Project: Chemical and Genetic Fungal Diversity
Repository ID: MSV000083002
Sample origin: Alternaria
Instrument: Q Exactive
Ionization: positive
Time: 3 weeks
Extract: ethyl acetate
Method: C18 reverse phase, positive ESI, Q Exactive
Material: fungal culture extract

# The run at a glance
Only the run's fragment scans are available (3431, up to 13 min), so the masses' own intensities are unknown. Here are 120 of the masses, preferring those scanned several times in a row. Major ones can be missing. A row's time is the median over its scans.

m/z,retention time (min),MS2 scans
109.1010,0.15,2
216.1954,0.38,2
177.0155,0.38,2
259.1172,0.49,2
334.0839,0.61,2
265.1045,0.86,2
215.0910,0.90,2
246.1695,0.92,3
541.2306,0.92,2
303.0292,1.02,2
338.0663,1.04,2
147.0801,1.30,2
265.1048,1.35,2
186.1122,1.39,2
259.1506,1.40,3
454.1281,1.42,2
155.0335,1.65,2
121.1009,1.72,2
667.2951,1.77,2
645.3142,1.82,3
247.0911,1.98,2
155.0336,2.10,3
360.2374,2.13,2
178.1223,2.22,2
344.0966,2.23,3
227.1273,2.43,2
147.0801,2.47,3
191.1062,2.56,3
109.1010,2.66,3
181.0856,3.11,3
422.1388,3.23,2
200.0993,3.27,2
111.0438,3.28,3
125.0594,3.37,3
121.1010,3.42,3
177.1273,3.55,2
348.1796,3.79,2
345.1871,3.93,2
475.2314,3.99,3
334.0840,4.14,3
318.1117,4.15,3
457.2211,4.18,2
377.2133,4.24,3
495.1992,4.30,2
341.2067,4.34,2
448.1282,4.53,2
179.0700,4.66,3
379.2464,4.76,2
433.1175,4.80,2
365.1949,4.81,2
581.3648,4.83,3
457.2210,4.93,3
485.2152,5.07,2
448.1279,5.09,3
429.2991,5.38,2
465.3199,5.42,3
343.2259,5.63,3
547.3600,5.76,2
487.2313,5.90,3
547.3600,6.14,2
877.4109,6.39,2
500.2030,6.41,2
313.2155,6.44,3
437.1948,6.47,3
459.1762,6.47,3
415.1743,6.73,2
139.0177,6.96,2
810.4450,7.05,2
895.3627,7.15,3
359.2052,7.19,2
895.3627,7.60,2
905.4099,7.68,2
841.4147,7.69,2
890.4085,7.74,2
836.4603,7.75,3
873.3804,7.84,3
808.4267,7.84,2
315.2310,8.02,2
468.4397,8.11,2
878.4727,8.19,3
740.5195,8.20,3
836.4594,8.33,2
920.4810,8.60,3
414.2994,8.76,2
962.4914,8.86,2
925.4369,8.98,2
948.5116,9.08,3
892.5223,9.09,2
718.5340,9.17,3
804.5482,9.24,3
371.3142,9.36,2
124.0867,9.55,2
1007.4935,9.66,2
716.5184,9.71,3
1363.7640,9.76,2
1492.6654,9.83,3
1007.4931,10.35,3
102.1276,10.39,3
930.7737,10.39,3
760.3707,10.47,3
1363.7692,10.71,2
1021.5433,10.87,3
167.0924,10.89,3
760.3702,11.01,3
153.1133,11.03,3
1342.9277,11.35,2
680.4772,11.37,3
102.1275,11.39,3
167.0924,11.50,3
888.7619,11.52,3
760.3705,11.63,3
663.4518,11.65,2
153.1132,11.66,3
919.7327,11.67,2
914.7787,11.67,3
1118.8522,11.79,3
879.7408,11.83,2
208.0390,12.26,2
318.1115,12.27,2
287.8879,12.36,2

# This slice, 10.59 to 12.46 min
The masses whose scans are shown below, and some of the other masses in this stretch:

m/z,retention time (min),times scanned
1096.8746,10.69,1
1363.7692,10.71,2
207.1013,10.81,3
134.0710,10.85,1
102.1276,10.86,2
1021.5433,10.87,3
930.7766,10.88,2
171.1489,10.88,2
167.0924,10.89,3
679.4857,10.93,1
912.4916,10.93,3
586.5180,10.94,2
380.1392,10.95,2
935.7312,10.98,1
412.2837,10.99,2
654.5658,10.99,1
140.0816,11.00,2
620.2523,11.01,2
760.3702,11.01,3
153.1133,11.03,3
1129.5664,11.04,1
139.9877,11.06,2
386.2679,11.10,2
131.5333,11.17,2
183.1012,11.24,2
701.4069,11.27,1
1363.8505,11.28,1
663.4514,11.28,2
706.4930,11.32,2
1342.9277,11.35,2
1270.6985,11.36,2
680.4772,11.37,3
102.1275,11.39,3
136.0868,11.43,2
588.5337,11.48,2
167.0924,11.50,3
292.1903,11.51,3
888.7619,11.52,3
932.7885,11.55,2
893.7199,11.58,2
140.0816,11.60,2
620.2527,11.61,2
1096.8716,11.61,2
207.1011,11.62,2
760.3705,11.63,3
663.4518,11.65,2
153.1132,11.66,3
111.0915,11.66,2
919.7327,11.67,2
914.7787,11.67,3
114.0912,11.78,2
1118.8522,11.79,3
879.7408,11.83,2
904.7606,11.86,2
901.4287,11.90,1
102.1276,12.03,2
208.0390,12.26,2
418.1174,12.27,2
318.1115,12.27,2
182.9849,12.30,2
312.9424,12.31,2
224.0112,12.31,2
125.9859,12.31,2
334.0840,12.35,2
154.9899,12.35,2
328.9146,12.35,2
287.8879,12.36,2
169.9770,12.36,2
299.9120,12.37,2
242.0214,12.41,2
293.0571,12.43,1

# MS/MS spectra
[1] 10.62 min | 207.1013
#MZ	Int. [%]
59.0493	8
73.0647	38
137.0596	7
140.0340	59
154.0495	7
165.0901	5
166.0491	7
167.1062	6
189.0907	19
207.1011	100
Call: Best ion formula, uncertain: C12H15O3+.
Peak formulas, by exact mass:
59.0493: C3H7O+
73.0647: C4H9O+
137.0596: C8H9O2+
165.0901: C10H13O2+
189.0907: C12H13O2+
207.1011: C12H15O3+ (precursor)

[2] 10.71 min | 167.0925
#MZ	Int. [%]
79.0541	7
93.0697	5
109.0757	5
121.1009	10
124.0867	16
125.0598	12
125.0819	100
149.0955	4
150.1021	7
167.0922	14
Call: Ion C7H11N4O+, likely [M+H]+ of C7H10N4O; structure open.
Peak formulas, by exact mass:
109.0757: C6H9N2+
124.0867: C6H10N3+
125.0819: C5H9N4+
167.0922: C7H11N4O+ (precursor)

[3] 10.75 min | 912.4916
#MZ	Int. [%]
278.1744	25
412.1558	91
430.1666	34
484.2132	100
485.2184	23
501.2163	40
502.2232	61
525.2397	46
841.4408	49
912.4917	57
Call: No confident match or formula.

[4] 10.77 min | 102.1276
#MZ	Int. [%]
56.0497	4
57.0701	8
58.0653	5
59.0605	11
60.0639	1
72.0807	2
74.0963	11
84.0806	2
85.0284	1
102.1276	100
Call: Tentatively Triethylamine, CCN(CC)CC (C6H15N, [M+H]+). Class: Organonitrogen compounds.
Peak formulas, by exact mass:
57.0701: C4H9+
58.0653: C3H8N+
72.0807: C4H10N+
74.0963: C4H12N+
102.1276: C6H16N+ (precursor)
Candidates for C6H15N [M+H]+, with the chance of each:
Triethylamine, CCN(CC)CC, p=0.61
N,N-dimethylbutylamine, CCCCN(C)C, p=0.04
hexylamine, CCCCCCN, p=0.03
something else, p=0.32

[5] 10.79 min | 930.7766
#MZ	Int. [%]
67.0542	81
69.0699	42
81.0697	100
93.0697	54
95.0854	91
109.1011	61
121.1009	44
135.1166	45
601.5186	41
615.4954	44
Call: Ion C57H104NO8+, likely [M+NH4]+ of C57H100O8; structure open.
Peak formulas, by exact mass:
67.0542: C5H7+
69.0699: C5H9+
81.0697: C6H9+
93.0697: C7H9+
95.0854: C7H11+
109.1011: C8H13+
135.1166: C10H15+
601.5186: C39H69O4+
615.4954: C39H67O5+

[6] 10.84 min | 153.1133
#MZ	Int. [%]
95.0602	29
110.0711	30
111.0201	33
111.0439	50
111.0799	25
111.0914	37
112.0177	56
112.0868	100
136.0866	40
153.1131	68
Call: The ion is C7H13N4+.

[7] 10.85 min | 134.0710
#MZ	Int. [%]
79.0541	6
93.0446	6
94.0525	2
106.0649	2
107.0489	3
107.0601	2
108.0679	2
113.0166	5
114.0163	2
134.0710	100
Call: The ion is C7H8N3+.

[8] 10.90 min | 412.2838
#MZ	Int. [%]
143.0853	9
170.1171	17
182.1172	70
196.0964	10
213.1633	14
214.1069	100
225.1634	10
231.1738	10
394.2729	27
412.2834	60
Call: The ion is C26H38NO3+. Class: Prenol lipids.
Peak formulas, by exact mass:
143.0853: C11H11+
170.1171: C9H16NO2+
182.1172: C10H16NO2+
196.0964: C10H14NO3+
213.1633: C16H21+
225.1634: C17H21+
231.1738: C16H23O+
394.2729: C26H36NO2+
412.2834: C26H38NO3+ (precursor)

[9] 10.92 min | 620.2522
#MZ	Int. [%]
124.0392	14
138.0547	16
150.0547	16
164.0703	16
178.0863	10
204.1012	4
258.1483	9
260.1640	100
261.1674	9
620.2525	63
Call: Fragments with one fitting formula: 138.0547 C7H8NO2+, 124.0392 C6H6NO2+. Tentative formulas, best first: C27H42NO15+ 0.44.

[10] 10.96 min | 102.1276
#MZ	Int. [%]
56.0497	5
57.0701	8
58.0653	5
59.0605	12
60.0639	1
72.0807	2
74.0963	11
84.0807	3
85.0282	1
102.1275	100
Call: The ion is C6H16N+. Class: Organonitrogen compounds.
Peak formulas, by exact mass:
57.0701: C4H9+
58.0653: C3H8N+
72.0807: C4H10N+
74.0963: C4H12N+
102.1275: C6H16N+ (precursor)

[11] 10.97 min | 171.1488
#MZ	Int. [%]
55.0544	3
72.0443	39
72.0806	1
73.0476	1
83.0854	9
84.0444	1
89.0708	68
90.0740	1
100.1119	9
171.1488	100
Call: Ion C9H19N2O+, likely [M+H]+ of C9H18N2O; structure open.
Peak formulas, by exact mass:
55.0544: C4H7+
72.0443: C3H6NO+
83.0854: C6H11+
89.0708: C3H9N2O+
100.1119: C6H14N+
171.1488: C9H19N2O+ (precursor)
Candidates for C9H18N2O [M+H]+, with the chance of each:
3-Cyclohexyl-1,1-dimethylurea, CN(C)C(=O)NC1CCCCC1, p=0.28
something else, p=0.72

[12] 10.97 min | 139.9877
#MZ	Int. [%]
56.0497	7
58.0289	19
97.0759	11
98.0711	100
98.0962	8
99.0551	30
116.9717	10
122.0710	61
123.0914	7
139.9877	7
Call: Not annotated.

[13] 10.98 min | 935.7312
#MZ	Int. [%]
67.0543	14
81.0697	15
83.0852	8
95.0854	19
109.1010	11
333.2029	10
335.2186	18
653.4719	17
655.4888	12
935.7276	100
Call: Best ion formula, uncertain: C57H100NaO8+.
Peak formulas, by exact mass:
67.0543: C5H7+
81.0697: C6H9+
83.0852: C6H11+
95.0854: C7H11+
109.1010: C8H13+
333.2029: C18H30NaO4+
335.2186: C18H32NaO4+
653.4719: C39H66NaO6+
655.4888: C39H68NaO6+
935.7276: C57H100NaO8+ (precursor)

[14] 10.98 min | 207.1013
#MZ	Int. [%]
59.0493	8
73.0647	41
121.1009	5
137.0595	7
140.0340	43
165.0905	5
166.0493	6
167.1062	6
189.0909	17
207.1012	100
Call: Neutral losses: H2O to 189.0909, C2H2O to 165.0905. Fragments with one fitting formula: 73.0647 C4H9O+, 59.0493 C3H7O+.

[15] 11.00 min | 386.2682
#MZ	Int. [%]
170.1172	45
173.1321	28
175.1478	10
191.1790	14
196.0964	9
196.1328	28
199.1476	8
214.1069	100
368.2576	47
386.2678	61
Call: Ion C24H36NO3+, likely [M+H]+ of C24H35NO3; structure open.
Peak formulas, by exact mass:
170.1172: C9H16NO2+
173.1321: C13H17+
175.1478: C13H19+
191.1790: C14H23+
196.0964: C10H14NO3+
196.1328: C11H18NO2+
199.1476: C15H19+
368.2576: C24H34NO2+
386.2678: C24H36NO3+ (precursor)

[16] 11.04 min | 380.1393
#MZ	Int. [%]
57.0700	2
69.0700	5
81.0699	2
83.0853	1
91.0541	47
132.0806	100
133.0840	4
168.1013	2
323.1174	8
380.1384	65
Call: Likely Benzomalvin B, CN1C(=O)c2ccccc2-n2c(nc3ccccc3c2=O)C1=Cc1ccccc1 (C24H17N3O2, [M+H]+). Class: Pyrimidodiazepines.
Peak formulas, by exact mass:
91.0541: C7H7+ benzyl/tropylium
132.0806: C9H10N+
323.1174: C22H15N2O+
380.1384: C24H18N3O2+ (precursor)
Candidates for C24H17N3O2 [M+H]+, with the chance of each:
Benzomalvin B, CN1C(=O)c2ccccc2-n2c(nc3ccccc3c2=O)C1=Cc1ccccc1, p=0.73
something else, p=0.27

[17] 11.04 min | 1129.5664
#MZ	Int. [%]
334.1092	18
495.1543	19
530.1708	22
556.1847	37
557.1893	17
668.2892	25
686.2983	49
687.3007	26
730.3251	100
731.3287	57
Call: Unknown.

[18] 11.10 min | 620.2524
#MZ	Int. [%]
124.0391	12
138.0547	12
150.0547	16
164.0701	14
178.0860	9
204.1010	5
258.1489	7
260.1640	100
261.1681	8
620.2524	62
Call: Tentative formulas, best first: C27H42NO15+ 0.80. If C27H42NO15+: assigned ions: 260.1640 C16H22NO2+, 258.1489 C16H20NO2+, 204.1010 C12H14NO2+, 178.0860 C10H12NO2+, 164.0701 C9H10NO2+, 150.0547 C8H8NO2+.

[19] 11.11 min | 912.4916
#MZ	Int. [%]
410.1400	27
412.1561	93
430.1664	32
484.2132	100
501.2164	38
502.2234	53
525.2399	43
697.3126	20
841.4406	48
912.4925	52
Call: Unknown.

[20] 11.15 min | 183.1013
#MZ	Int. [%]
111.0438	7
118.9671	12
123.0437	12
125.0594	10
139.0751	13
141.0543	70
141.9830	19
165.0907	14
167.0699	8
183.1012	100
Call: Ion C10H15O3+, likely [M+H]+ of C10H14O3; structure open.
Peak formulas, by exact mass:
111.0438: C6H7O2+
123.0437: C7H7O2+
125.0594: C7H9O2+
139.0751: C8H11O2+
141.0543: C7H9O3+
165.0907: C10H13O2+
167.0699: C9H11O3+
183.1012: C10H15O3+ (precursor)

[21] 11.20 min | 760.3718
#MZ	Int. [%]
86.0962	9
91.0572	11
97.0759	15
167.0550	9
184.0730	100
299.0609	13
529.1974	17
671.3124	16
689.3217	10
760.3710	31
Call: Fragments with one fitting formula: 97.0759 C5H9N2+, 86.0962 C5H12N+.

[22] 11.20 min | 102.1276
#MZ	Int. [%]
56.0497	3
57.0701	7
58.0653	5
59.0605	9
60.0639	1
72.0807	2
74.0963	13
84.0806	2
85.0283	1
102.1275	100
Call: Tentatively Triethylamine, CCN(CC)CC (C6H15N, [M+H]+). Class: Organonitrogen compounds.
Peak formulas, by exact mass:
57.0701: C4H9+
58.0653: C3H8N+
72.0807: C4H10N+
74.0963: C4H12N+
102.1275: C6H16N+ (precursor)
Candidates for C6H15N [M+H]+, with the chance of each:
Triethylamine, CCN(CC)CC, p=0.61
N,N-dimethylbutylamine, CCCCN(C)C, p=0.04
hexylamine, CCCCCCN, p=0.03
something else, p=0.32

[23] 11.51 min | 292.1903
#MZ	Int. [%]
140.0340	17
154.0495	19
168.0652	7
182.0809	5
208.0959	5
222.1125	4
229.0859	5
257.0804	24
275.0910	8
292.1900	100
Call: Ion C17H26NO3+, likely [M+H]+ of C17H25NO3; structure open.
Peak formulas, by exact mass:
140.0340: C6H6NO3+
154.0495: C7H8NO3+
168.0652: C8H10NO3+
182.0809: C9H12NO3+
208.0959: C11H14NO3+
222.1125: C12H16NO3+
292.1900: C17H26NO3+ (precursor)
Candidates for C17H25NO3 [M+H]+, with the chance of each:
Fusaricide, CCC1Oc2ccn(O)c(=O)c2C2C(C)CC(C)CC12C, p=0.22
Chromenopyridin A, COn1ccc2c(c1=O)C1C(C)CC(C)CC1(C)C(C)O2, p=0.03
CCC1CC(C)CC2(C)C(C)Oc3ccn(O)c(=O)c3C12 (in silico), p=0.03
something else, p=0.72

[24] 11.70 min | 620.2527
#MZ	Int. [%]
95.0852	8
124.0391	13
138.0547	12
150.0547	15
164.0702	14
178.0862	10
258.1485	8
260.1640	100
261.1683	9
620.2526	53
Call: Tentative formulas, best first: C27H42NO15+ 0.84. If C27H42NO15+: assigned ions: 260.1640 C16H22NO2+, 258.1485 C16H20NO2+, 178.0862 C10H12NO2+, 164.0702 C9H10NO2+, 150.0547 C8H8NO2+, 95.0852 C7H11+.

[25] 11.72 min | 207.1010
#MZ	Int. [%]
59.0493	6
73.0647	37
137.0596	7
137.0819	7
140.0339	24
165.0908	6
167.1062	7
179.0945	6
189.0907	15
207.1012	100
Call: Neutral losses: H2O to 189.0907, C2H2O to 165.0908. Fragments with one fitting formula: 165.0908 C10H13O2+, 137.0596 C8H9O2+, 73.0647 C4H9O+, 59.0493 C3H7O+.

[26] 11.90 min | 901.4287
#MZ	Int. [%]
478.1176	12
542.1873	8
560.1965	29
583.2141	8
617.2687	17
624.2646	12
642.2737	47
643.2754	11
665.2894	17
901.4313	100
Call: No annotation.

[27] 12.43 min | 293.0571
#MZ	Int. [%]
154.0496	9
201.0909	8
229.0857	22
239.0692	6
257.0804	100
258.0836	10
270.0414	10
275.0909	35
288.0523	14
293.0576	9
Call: Neutral losses: HCl to 257.0804. Fragments with one fitting formula: 154.0496 C7H8NO3+.

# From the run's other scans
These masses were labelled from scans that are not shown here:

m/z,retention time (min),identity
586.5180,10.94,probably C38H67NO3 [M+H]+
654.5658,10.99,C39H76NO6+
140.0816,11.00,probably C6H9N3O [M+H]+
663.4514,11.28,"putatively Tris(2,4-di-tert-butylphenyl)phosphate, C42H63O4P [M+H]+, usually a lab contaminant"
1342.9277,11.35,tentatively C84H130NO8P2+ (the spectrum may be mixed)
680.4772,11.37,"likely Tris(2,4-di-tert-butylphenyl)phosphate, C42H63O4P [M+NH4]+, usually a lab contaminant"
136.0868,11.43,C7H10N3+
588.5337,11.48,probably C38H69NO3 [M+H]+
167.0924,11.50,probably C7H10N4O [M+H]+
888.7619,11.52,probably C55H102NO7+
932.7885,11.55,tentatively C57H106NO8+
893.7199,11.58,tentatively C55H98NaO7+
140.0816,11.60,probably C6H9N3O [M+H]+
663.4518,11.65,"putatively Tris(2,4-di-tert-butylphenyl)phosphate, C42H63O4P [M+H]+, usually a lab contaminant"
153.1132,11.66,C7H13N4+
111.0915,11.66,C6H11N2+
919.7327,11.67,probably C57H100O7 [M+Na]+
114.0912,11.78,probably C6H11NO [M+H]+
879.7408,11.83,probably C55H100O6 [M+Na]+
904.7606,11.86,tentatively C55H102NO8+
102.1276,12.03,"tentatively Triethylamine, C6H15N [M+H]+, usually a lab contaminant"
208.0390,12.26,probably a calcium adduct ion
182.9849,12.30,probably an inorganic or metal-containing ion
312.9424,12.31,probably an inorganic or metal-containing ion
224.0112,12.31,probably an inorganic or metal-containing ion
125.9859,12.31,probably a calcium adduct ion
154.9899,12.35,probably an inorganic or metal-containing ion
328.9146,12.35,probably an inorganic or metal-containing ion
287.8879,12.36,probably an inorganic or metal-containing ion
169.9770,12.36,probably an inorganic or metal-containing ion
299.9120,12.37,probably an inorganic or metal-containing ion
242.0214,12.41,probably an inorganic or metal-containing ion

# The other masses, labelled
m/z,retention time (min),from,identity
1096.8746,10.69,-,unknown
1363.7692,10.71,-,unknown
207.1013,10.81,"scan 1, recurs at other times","tentatively C12H15O3+ (perhaps background, or a peak's tail)"
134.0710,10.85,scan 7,probably C7H8N3+
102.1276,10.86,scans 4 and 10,"tentatively Triethylamine, C6H15N [M+H]+, usually a lab contaminant"
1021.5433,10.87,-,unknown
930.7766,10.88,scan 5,probably C57H100O8 [M+NH4]+
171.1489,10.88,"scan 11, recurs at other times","probably C9H18N2O [M+H]+ (perhaps background, or a peak's tail)"
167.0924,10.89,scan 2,probably C7H10N4O [M+H]+
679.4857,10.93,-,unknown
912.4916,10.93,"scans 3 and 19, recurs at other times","unknown (perhaps background, or a peak's tail)"
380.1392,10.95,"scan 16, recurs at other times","likely Benzomalvin B, C24H17N3O2 [M+H]+ (perhaps background, or a peak's tail)"
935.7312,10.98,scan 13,tentatively C57H100NaO8+
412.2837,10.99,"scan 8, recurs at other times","C26H38NO3+ (perhaps background, or a peak's tail)"
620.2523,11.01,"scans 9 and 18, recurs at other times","unknown (perhaps background, or a peak's tail)"
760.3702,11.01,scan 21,unknown
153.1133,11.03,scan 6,probably C7H13N4+
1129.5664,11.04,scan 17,unknown
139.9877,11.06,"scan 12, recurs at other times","unknown (perhaps background, or a peak's tail)"
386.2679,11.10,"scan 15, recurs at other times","probably C24H35NO3 [M+H]+ (perhaps background, or a peak's tail)"
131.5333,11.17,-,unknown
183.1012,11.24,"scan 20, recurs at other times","probably C10H14O3 [M+H]+ (perhaps background, or a peak's tail)"
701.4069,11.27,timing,"probably [M+K]+ of the molecule that gives 663.4514 (putatively Tris(2,4-di-tert-butylphenyl)phosphate), usually a lab contaminant"
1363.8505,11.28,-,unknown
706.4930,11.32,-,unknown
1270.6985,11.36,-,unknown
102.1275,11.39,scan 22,"tentatively Triethylamine, C6H15N [M+H]+, usually a lab contaminant"
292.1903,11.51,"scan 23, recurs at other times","probably C17H25NO3 [M+H]+ (perhaps background, or a peak's tail)"
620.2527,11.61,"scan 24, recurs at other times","unknown (perhaps background, or a peak's tail)"
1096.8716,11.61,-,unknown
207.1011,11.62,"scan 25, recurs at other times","unknown (perhaps background, or a peak's tail)"
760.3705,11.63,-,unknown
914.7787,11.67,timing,probably [M+NH4]+ of the molecule that gives 919.7327 (C57H100O7)
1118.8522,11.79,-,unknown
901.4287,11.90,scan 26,unknown
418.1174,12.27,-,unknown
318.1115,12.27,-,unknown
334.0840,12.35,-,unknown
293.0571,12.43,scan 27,unknown

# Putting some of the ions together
- At 11.28 min, 2 masses probably come from one molecule, putatively Tris(2,4-di-tert-butylphenyl)phosphate (C42H63O4P), usually a lab contaminant: 663.4514 [M+H]+ and 701.4069 [M+K]+.
- At 11.67 min, 2 masses probably come from one molecule, C57H100O7: 919.7327 [M+Na]+ and 914.7787 [M+NH4]+.